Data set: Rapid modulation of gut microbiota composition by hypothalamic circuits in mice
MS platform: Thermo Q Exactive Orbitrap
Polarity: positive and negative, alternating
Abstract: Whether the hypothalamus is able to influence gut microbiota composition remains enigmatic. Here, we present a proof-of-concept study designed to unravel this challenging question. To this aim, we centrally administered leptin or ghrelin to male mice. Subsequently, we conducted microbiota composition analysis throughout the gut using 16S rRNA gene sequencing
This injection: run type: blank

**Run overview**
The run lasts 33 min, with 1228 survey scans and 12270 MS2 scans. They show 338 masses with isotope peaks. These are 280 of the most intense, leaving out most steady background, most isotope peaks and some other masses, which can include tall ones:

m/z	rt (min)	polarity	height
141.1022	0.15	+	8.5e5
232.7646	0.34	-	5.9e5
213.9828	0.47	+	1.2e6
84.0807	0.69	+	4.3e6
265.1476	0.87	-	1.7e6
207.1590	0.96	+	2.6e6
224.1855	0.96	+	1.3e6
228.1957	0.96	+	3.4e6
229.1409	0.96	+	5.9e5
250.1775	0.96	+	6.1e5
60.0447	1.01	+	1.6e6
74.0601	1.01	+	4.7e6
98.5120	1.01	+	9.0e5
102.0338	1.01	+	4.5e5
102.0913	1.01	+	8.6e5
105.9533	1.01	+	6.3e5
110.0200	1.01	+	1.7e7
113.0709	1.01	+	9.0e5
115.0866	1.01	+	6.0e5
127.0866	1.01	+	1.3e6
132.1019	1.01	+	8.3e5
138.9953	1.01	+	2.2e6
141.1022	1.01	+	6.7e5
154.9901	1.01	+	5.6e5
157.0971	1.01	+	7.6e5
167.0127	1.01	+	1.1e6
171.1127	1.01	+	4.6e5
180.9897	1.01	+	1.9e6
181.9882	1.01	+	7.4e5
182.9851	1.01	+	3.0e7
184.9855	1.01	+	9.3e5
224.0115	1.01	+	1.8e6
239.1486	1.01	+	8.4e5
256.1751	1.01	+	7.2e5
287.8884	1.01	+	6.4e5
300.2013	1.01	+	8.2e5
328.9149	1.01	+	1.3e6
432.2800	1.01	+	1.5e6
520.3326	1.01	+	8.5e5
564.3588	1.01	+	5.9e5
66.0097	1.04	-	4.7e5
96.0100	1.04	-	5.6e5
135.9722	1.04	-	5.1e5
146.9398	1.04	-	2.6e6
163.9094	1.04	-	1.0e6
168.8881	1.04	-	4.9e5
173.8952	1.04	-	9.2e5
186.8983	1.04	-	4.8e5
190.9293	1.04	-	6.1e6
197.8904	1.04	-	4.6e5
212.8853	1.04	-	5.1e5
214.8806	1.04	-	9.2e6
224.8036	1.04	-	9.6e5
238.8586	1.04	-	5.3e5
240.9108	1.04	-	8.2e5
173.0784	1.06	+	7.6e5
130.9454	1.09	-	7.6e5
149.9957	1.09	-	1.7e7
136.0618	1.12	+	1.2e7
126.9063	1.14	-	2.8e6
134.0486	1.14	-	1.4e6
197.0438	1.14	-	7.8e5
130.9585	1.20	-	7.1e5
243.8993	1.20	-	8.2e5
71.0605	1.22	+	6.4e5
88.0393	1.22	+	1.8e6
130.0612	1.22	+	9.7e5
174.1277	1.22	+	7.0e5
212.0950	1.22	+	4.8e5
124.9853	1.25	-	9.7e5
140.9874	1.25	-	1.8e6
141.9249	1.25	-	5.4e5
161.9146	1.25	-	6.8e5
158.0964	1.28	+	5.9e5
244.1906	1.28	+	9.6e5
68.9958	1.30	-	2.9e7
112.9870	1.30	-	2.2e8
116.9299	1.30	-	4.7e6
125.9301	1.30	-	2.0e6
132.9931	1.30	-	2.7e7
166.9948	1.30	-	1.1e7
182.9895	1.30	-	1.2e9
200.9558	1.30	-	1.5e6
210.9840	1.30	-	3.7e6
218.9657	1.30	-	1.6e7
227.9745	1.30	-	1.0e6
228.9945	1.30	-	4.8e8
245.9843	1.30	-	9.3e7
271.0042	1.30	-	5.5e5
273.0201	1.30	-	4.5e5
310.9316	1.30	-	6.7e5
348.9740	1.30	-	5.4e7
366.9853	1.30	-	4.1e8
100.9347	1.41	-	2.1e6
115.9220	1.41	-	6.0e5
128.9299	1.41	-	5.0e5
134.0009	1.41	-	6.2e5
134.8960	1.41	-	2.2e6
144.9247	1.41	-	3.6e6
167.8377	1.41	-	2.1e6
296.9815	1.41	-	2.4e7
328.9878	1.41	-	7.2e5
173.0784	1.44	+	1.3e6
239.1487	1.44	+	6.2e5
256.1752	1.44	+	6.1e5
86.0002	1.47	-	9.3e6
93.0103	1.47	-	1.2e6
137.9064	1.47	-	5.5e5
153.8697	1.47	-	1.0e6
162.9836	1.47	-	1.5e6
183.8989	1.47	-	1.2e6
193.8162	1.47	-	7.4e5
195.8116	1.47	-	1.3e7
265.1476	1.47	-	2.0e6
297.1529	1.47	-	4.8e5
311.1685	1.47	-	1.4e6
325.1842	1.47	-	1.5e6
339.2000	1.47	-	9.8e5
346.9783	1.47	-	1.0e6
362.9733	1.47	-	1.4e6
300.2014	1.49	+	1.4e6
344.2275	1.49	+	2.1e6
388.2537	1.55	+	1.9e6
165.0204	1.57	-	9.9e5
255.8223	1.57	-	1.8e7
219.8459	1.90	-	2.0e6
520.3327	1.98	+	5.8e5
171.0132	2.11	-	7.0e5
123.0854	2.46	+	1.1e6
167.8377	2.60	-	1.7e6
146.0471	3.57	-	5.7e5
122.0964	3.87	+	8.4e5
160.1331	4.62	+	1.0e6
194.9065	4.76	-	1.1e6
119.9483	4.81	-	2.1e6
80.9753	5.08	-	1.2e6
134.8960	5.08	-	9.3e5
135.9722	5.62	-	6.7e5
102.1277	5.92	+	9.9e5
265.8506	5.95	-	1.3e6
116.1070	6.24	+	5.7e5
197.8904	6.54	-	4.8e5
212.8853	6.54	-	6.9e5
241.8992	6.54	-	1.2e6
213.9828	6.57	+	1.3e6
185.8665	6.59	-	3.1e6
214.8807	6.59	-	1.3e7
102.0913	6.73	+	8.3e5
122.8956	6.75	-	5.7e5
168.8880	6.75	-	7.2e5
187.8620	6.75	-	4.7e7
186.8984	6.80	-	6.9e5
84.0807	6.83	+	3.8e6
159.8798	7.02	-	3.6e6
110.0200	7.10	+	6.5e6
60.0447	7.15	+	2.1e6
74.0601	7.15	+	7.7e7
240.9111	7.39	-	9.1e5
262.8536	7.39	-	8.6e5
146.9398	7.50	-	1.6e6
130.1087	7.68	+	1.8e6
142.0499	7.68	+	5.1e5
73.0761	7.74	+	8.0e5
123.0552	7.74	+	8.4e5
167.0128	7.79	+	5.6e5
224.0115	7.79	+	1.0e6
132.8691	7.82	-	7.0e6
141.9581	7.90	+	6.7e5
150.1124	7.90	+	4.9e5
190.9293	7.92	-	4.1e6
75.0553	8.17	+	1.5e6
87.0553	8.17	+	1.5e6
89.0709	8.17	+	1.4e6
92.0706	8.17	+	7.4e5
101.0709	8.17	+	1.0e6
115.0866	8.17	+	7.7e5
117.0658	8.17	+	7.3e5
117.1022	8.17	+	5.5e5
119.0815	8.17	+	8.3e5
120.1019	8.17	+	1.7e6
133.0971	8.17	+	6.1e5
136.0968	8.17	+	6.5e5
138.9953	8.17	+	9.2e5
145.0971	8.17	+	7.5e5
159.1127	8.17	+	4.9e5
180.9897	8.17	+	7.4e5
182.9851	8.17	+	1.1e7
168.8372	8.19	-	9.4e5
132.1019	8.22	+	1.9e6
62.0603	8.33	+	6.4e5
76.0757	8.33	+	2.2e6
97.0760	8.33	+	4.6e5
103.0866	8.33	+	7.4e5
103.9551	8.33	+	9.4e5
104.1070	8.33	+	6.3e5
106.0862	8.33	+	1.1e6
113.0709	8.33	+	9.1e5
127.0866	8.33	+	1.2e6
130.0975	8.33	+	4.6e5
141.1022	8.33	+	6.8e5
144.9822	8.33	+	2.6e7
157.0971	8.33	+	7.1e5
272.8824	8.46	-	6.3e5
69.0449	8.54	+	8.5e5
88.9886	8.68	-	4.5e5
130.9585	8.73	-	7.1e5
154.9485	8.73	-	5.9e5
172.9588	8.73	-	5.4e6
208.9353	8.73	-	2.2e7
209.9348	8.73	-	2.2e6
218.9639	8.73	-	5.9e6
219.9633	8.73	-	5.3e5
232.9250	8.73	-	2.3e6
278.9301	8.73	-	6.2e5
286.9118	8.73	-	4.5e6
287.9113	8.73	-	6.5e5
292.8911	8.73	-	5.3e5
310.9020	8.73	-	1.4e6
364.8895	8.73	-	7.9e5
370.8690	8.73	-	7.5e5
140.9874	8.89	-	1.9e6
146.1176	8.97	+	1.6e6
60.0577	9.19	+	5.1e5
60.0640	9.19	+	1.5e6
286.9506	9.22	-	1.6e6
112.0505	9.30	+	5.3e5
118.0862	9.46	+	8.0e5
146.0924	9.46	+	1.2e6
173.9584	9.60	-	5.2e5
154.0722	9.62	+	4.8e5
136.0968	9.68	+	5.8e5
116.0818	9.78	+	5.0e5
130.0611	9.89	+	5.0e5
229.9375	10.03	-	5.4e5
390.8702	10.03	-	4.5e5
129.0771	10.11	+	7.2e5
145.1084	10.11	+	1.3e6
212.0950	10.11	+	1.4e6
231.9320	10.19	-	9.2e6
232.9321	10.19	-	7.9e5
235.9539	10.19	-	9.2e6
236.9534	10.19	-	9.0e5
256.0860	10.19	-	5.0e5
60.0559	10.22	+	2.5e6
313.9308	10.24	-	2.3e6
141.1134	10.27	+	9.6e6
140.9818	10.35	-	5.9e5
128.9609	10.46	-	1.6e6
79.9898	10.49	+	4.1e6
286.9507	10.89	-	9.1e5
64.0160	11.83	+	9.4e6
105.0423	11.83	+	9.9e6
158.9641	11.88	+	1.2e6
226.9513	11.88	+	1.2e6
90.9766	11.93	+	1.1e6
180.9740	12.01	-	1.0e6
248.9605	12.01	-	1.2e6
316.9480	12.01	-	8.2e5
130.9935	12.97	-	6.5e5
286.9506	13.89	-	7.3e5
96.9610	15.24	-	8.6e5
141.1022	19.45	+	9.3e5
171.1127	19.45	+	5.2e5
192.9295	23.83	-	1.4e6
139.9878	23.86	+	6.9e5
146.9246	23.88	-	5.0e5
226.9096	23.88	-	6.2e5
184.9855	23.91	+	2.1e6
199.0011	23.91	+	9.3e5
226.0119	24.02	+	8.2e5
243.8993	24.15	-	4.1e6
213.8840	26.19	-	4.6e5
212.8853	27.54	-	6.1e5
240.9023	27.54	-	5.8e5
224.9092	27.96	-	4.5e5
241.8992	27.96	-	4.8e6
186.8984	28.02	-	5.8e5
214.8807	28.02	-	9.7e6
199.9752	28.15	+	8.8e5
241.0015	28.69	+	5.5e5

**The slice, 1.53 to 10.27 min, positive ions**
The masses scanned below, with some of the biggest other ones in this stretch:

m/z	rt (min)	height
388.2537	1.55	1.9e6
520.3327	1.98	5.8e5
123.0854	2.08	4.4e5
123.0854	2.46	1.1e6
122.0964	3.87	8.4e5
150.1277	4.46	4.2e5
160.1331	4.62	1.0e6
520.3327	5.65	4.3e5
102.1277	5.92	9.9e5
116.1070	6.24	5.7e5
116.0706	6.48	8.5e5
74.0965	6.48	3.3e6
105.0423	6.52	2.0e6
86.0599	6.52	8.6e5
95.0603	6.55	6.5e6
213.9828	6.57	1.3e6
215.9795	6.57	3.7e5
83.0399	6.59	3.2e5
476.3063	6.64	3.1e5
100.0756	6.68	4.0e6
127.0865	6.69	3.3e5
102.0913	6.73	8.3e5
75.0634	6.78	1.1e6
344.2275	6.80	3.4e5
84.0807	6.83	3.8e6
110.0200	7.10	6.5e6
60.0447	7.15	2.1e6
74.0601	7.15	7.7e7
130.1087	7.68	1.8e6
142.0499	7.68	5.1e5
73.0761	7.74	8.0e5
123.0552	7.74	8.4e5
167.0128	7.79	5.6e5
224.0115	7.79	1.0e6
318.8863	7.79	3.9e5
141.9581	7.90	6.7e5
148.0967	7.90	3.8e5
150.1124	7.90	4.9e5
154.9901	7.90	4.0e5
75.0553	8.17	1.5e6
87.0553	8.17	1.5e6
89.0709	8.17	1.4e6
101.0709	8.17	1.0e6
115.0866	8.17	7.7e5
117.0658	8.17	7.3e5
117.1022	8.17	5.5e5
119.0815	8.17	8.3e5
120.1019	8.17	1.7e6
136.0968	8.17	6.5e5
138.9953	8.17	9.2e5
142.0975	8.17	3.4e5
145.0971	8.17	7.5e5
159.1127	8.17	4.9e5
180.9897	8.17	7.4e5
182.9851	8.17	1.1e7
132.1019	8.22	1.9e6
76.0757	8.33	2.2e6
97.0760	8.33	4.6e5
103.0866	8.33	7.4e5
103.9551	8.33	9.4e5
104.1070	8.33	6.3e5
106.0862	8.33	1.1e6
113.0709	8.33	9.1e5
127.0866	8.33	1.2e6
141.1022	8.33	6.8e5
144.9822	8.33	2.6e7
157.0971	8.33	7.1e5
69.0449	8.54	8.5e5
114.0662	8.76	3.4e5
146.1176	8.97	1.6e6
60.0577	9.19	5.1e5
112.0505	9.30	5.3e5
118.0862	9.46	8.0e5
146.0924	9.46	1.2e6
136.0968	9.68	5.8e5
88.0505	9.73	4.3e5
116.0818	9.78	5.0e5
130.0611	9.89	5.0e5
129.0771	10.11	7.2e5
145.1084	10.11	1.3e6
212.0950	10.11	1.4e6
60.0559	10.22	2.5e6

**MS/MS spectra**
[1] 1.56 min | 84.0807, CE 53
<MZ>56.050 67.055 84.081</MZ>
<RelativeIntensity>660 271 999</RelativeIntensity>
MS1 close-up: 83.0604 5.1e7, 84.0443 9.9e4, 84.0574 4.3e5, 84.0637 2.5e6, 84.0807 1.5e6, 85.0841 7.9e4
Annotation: Ion formula C5H10N+; adduct and structure open.
Peaks: 56.050 C3H6N+ (loss of C2H4); 67.055 C5H7+ (loss of NH3); 84.081 C5H10N+ precursor
Candidates for C5H11NO [M+H-H2O]+, with the chance of each: 17% Prolinol, OCC1CCCN1; 83% other

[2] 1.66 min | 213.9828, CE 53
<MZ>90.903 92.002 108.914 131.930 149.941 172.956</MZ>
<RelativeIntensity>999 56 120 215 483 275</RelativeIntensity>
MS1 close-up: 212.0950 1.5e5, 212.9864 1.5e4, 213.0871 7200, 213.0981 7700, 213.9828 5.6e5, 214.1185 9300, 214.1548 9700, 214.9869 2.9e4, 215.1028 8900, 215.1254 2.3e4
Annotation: Likely inorganic or metal-containing ion.

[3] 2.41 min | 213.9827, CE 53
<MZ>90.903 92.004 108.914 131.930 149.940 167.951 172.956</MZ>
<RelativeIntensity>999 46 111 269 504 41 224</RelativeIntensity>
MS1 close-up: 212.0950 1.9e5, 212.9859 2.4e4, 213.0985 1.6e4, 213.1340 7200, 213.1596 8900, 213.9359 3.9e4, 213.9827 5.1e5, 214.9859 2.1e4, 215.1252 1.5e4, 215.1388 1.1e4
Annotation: Likely inorganic or metal-containing ion.

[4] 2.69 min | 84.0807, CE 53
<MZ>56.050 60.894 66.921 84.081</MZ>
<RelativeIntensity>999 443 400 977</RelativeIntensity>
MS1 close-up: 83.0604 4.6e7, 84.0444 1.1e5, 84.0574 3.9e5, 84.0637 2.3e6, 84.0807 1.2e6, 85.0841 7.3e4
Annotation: Ion formula C5H10N+; adduct and structure open. Possibly formed in the source.
Peaks: 56.050 C3H6N+ (loss of C2H4); 84.081 C5H10N+ precursor

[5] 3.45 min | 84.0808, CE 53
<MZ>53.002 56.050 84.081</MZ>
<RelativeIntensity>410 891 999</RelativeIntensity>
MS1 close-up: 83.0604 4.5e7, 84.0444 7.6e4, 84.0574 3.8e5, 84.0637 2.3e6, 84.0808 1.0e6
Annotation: Ion formula C5H10N+; adduct and structure open. Possibly formed in the source.
Peaks: 56.050 C3H6N+ (loss of C2H4); 84.081 C5H10N+ precursor

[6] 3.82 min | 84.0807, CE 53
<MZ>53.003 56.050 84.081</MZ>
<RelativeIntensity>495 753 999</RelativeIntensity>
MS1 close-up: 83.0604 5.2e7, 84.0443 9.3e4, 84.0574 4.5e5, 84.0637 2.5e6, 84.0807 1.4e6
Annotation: Ion formula C5H10N+; adduct and structure open. Possibly formed in the source.
Peaks: 56.050 C3H6N+ (loss of C2H4); 84.081 C5H10N+ precursor

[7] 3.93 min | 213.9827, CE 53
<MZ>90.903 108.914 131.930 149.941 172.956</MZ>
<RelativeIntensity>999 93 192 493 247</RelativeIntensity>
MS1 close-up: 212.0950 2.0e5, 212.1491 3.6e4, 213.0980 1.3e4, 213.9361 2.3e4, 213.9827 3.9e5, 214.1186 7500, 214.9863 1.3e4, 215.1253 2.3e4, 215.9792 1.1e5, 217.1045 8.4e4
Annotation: Likely inorganic or metal-containing ion.

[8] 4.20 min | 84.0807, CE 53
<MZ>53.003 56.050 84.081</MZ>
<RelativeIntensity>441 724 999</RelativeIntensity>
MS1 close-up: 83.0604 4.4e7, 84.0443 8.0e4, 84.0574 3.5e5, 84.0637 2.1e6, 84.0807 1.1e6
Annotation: Ion formula C5H10N+; adduct and structure open.
Peaks: 56.050 C3H6N+ (loss of C2H4); 84.081 C5H10N+ precursor
Candidates for C5H11NO [M+H-H2O]+, with the chance of each: 20% Isovaleramide, CC(C)CC(N)=O; 5% N-Butylformamide, CCCCNC=O; 75% other

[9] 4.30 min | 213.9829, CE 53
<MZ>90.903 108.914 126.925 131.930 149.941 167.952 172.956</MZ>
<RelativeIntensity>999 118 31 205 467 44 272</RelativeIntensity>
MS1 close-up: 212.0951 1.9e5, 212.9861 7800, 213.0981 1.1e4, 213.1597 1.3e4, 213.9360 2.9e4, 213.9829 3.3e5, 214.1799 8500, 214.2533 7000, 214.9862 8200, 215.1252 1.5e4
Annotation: Likely inorganic or metal-containing ion.

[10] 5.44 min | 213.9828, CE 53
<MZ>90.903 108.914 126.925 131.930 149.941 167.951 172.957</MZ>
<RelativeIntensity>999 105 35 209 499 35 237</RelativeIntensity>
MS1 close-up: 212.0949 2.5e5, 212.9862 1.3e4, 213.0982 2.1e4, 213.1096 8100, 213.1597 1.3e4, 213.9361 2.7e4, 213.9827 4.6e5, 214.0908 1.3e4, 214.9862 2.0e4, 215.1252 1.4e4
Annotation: Likely inorganic or metal-containing ion.

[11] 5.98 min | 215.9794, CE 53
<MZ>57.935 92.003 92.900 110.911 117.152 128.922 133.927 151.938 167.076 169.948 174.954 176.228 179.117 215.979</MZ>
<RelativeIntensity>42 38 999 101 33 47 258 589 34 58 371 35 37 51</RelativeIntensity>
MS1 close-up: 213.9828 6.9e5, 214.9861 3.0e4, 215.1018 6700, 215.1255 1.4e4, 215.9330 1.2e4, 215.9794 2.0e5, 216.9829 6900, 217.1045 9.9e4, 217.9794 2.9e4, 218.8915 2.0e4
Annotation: Likely inorganic or metal-containing ion.

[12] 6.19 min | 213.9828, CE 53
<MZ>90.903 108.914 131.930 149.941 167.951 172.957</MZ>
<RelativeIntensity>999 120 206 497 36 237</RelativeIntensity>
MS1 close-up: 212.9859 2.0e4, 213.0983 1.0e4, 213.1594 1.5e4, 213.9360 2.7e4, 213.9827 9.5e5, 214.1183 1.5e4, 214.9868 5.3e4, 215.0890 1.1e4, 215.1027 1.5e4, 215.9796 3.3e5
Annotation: Likely inorganic or metal-containing ion.

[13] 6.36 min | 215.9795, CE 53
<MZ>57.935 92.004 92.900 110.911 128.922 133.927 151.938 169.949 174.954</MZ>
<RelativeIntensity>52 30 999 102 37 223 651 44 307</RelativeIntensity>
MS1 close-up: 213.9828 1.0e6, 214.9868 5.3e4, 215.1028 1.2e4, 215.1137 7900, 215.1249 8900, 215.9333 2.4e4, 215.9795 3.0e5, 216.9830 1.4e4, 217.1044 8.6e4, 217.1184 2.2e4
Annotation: Likely inorganic or metal-containing ion.

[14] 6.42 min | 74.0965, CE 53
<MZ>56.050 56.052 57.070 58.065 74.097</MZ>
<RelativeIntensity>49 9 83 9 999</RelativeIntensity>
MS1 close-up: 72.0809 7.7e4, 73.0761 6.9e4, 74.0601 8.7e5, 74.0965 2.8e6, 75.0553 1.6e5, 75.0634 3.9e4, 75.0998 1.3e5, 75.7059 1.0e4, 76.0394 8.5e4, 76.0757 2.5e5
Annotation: Ion formula C4H12N+; adduct and structure open. Likely class: Organonitrogen compounds.
Peaks: 57.070 C4H9+ (loss of NH3); 58.065 C3H8N+ (loss of CH4); 74.097 C4H12N+ precursor
Candidates for C4H11N [M+H]+, with the chance of each: 8% N-Butylamine, CCCCN; 8% Isobutylamine, CC(C)CN; 8% Sec-Butylamine, CCC(C)N; 7% Diethylamine, CCNCC; 5% Tert-Butylamine, CC(C)(C)N; 64% other

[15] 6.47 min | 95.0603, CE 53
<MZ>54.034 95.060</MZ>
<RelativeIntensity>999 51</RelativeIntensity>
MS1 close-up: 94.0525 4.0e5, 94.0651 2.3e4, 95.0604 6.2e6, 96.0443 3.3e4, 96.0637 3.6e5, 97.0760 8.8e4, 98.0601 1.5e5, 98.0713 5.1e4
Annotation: Ion formula C5H7N2+; adduct and structure open.
Peaks: 54.034 C3H4N+ (loss of C2H3N); 95.060 C5H7N2+ precursor

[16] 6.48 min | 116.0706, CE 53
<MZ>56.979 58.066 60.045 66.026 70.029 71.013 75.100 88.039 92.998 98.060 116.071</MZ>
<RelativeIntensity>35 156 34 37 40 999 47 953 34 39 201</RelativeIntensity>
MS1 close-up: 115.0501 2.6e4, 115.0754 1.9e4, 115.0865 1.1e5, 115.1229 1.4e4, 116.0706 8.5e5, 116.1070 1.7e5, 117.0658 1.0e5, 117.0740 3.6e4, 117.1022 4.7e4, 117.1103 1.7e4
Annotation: Ion formula C5H10NO2+; adduct and structure open.
Peaks: 58.066 C3H8N+ (loss of C2H2O2); 70.029 C3H4NO+ (loss of C2H6O); 71.013 C3H3O2+ (loss of C2H7N); 88.039 C3H6NO2+ (loss of C2H4); 116.071 C5H10NO2+ precursor

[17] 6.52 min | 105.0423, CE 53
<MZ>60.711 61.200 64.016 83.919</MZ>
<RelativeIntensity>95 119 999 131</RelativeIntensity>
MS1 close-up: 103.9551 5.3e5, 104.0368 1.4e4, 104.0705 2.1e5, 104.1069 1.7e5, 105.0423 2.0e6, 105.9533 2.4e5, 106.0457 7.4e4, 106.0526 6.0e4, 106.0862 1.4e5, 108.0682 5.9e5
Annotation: Ion formula C4H6N2Na+; adduct and structure open. Another ion of the same compound would help confirm this.
Peaks: 64.016 C2H3NNa+ (loss of C2H3N)

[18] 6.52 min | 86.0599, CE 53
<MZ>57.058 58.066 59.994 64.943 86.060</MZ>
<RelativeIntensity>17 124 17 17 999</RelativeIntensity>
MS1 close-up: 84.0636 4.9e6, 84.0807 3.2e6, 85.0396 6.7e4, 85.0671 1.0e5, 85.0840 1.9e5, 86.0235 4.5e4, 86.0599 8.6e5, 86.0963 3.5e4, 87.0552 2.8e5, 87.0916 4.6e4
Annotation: Ion formula C4H8NO+; adduct and structure open.
Peaks: 58.066 C3H8N+ (loss of CO); 86.060 C4H8NO+ precursor
Candidates, with the chance of each: 9% 1,3-dimethylaziridin-2-one, CC1C(=O)N1C as [M+H]+; 4% 3-ethylaziridin-2-one, CCC1NC1=O as [M+H]+; 3% 1,1-dimethylaziridin-1-ium-2-one, C[N+]1(C)CC1=O as [M]+; 84% other

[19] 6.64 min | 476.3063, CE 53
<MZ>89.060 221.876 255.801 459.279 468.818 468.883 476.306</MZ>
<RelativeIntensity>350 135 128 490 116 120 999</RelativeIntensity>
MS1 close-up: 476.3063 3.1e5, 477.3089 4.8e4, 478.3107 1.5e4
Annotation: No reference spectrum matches. No formula scored well.

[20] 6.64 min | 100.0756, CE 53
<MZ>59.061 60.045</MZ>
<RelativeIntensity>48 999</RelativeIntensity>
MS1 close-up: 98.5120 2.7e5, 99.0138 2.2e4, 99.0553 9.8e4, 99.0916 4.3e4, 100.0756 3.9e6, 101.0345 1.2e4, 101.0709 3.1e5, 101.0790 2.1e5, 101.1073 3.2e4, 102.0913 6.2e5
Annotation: Ion formula C5H10NO+; adduct and structure open.
Peaks: 60.045 C2H6NO+ (loss of C3H4)

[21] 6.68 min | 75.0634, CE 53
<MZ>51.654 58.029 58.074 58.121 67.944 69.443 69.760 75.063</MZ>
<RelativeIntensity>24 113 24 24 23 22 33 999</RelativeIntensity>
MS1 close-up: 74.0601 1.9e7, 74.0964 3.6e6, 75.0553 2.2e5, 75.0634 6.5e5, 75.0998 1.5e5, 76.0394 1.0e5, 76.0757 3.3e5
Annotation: Ion formula C3H8NO+; adduct and structure open. What was isolated is the M+1 isotope of that ion.

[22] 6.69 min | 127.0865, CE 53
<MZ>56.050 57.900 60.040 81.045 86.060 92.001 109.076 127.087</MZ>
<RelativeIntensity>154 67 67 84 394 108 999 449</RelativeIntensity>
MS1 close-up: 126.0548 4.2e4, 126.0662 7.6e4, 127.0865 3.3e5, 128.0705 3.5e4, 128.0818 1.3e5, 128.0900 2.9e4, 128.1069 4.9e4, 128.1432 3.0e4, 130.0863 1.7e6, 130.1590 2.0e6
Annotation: Ion formula C6H11N2O+; adduct and structure open.
Peaks: 56.050 C3H6N+ (loss of C3H5NO); 81.045 C4H5N2+ (loss of C2H6O); 86.060 C4H8NO+ (loss of C2H3N); 109.076 C6H9N2+ (loss of H2O); 127.087 C6H11N2O+ precursor

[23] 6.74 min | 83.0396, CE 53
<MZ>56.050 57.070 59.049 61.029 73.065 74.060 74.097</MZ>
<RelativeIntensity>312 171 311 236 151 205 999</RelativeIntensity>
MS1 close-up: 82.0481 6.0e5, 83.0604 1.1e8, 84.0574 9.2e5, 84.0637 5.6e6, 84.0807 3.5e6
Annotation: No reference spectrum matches. No formula scored well. The spectrum may be mixed.

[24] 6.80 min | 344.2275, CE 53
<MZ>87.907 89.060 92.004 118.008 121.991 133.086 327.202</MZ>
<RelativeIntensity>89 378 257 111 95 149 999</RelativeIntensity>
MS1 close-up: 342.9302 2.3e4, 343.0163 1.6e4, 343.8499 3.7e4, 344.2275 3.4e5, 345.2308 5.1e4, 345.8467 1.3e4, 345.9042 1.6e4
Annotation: C14H30O8, seen as [M+NH4]+; assigned to heptaethylene glycol, OCCOCCOCCOCCOCCOCCOCCO. Likely class: Organooxygen compounds.
Peaks: 89.060 C4H9O2+ (*CCOCCO); 133.086 C6H13O3+ (*CCOCCOCCO); 327.202 C14H31O8+ (loss of NH3)
Candidates for C14H30O8 [M+NH4]+, with the chance of each: 93% heptaethylene glycol, OCCOCCOCCOCCOCCOCCOCCO; 7% other

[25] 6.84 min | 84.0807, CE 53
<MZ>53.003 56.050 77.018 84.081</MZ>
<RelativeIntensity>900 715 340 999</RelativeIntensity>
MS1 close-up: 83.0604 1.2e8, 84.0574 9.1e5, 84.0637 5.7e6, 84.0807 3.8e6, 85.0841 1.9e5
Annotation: C5H10N+; most likely C5H9N as [M+H]+. No structure assigned. The spectrum may be mixed.

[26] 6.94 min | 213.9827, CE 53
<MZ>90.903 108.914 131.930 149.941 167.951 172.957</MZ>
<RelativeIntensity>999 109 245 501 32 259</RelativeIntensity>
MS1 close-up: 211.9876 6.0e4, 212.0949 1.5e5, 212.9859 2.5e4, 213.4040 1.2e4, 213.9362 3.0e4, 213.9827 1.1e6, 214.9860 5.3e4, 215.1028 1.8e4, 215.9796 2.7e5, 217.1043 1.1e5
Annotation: Likely inorganic or metal-containing ion.

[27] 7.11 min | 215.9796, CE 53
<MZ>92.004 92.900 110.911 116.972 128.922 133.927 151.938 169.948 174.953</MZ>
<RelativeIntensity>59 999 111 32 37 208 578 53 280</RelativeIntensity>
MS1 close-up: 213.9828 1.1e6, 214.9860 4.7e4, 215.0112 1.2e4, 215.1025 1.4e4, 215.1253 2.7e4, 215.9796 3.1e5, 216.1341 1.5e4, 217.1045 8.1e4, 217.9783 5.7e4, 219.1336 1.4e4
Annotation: Likely inorganic or metal-containing ion.

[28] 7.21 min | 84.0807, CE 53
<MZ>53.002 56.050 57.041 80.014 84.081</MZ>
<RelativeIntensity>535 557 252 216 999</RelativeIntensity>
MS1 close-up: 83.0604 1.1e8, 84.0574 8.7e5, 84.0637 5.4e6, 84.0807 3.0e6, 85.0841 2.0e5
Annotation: C5H10N+; most likely C5H9N as [M+H]+. No structure assigned. The spectrum may be mixed.

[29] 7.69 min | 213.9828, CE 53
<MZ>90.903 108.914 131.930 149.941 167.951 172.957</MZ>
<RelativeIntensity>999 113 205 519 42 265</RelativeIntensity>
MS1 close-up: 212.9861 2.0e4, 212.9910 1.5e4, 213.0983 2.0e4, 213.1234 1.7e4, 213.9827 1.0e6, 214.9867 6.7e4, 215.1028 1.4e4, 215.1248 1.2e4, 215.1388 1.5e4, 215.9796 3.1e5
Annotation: Likely inorganic or metal-containing ion.

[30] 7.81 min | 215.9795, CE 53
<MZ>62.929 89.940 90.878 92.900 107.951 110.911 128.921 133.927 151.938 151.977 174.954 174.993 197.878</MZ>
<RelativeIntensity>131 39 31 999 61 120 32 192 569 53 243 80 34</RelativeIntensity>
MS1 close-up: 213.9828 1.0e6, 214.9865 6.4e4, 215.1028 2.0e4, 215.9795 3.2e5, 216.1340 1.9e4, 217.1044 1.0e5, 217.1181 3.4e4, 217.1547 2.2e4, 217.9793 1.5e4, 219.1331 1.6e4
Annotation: Likely inorganic or metal-containing ion.

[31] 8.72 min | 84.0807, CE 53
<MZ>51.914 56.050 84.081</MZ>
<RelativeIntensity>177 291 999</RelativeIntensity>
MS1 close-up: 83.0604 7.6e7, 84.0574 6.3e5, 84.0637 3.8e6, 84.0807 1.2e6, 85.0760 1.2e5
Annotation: Ion formula C5H10N+; adduct and structure open. This scan alone may not settle the call. The spectrum may be mixed.
Peaks: 56.050 C3H6N+ (loss of C2H4); 84.081 C5H10N+ precursor
Candidates for C5H11NO [M+H-H2O]+, with the chance of each: 25% N-Butylformamide, CCCCNC=O; 9% Isovaleramide, CC(C)CC(N)=O; 6% N-Isobutylformamide, CC(C)CNC=O; 4% N-propylacetamide, CCCNC(C)=O; 4% Pentanamide, CCCCC(N)=O; 52% other

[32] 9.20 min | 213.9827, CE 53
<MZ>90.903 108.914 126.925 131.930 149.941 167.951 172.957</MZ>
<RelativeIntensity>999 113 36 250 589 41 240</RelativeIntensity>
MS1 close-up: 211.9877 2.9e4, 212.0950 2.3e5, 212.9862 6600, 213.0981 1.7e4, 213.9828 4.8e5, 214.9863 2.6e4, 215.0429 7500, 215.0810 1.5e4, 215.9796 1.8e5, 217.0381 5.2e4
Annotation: Likely inorganic or metal-containing ion.

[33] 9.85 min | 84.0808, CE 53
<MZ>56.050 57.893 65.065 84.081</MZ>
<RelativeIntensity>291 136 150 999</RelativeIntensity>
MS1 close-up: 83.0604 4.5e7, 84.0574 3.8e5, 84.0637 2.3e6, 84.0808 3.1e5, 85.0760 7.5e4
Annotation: C5H10N+; most likely C5H9N as [M+H]+. No structure assigned. The spectrum may be mixed.
Peaks: 56.050 C3H6N+ (loss of C2H4); 84.081 C5H10N+ precursor
Candidates for C5H9N [M+H]+, with the chance of each: 25% Pentanenitrile, CCCCC#N; 3% 2-Methylbutyronitrile, CCC(C)C#N; 72% other

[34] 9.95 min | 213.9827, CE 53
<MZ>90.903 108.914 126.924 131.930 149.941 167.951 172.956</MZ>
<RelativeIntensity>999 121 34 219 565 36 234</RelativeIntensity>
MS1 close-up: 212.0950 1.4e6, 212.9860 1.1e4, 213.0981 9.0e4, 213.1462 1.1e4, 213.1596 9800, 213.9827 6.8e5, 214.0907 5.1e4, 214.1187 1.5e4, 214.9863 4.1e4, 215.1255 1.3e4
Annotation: Likely inorganic or metal-containing ion.

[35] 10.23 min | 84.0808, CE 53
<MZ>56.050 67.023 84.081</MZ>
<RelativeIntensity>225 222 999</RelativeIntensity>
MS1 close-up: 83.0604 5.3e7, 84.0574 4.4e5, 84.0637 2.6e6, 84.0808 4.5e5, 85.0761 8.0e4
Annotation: Ion formula C5H10N+; adduct and structure open. Possibly formed in the source.
Peaks: 56.050 C3H6N+ (loss of C2H4); 84.081 C5H10N+ precursor

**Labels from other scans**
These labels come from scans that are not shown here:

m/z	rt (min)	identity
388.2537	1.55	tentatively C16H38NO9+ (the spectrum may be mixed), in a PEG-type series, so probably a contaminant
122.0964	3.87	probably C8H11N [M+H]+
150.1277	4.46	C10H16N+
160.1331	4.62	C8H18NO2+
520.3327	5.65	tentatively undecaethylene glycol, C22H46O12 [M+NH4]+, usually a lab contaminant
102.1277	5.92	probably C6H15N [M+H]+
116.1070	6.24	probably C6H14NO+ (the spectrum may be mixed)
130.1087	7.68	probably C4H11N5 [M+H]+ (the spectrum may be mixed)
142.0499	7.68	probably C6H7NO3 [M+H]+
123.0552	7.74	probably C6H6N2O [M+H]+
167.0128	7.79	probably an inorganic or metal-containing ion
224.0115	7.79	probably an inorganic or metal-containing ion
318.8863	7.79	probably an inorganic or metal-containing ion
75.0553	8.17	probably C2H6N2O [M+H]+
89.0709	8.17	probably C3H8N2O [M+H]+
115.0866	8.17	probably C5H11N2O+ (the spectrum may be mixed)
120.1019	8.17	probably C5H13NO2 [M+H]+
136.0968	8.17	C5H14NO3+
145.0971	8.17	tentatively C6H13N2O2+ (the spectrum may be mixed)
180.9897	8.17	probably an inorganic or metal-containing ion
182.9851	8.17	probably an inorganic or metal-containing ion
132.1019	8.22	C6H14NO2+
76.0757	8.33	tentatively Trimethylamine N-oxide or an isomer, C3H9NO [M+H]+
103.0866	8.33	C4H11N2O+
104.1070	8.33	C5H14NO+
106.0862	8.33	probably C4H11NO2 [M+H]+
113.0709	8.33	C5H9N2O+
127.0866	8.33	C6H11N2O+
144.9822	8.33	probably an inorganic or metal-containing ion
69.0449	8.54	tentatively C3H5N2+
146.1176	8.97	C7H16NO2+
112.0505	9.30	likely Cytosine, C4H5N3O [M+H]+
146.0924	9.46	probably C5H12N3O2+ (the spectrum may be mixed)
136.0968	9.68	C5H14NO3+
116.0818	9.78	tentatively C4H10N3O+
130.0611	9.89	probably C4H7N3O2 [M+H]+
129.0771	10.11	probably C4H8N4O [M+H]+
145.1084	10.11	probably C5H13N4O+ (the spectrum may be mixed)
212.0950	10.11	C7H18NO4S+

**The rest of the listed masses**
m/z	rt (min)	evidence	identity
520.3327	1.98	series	probably a PEG-type polymer or detergent, in a series with steps of C2H4O
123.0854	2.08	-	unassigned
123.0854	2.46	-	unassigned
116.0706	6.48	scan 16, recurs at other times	C5H10NO2+ (perhaps background, or a peak's tail)
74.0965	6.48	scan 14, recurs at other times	C4H12N+ (perhaps background, or a peak's tail)
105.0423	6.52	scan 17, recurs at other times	probably C4H6N2Na+ (perhaps background, or a peak's tail)
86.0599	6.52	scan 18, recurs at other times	C4H8NO+ (perhaps background, or a peak's tail)
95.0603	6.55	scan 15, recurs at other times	C5H7N2+ (perhaps background, or a peak's tail)
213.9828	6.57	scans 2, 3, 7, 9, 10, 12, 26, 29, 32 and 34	probably an inorganic or metal-containing ion
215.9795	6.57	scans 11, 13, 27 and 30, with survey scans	probably an isotope peak of 213.9828
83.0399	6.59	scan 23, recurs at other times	unassigned (perhaps background, or a peak's tail)
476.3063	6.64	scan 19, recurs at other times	unassigned (perhaps background, or a peak's tail)
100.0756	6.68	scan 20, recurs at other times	C5H10NO+ (perhaps background, or a peak's tail)
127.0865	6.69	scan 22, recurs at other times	C6H11N2O+ (perhaps background, or a peak's tail)
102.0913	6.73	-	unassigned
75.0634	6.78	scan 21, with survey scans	probably an isotope peak of 74.0601
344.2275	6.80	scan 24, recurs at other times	heptaethylene glycol, C14H30O8 [M+NH4]+, usually a lab contaminant (perhaps background, or a peak's tail)
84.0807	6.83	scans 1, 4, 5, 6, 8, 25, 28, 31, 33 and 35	probably C5H9N [M+H]+ (the spectrum may be mixed)
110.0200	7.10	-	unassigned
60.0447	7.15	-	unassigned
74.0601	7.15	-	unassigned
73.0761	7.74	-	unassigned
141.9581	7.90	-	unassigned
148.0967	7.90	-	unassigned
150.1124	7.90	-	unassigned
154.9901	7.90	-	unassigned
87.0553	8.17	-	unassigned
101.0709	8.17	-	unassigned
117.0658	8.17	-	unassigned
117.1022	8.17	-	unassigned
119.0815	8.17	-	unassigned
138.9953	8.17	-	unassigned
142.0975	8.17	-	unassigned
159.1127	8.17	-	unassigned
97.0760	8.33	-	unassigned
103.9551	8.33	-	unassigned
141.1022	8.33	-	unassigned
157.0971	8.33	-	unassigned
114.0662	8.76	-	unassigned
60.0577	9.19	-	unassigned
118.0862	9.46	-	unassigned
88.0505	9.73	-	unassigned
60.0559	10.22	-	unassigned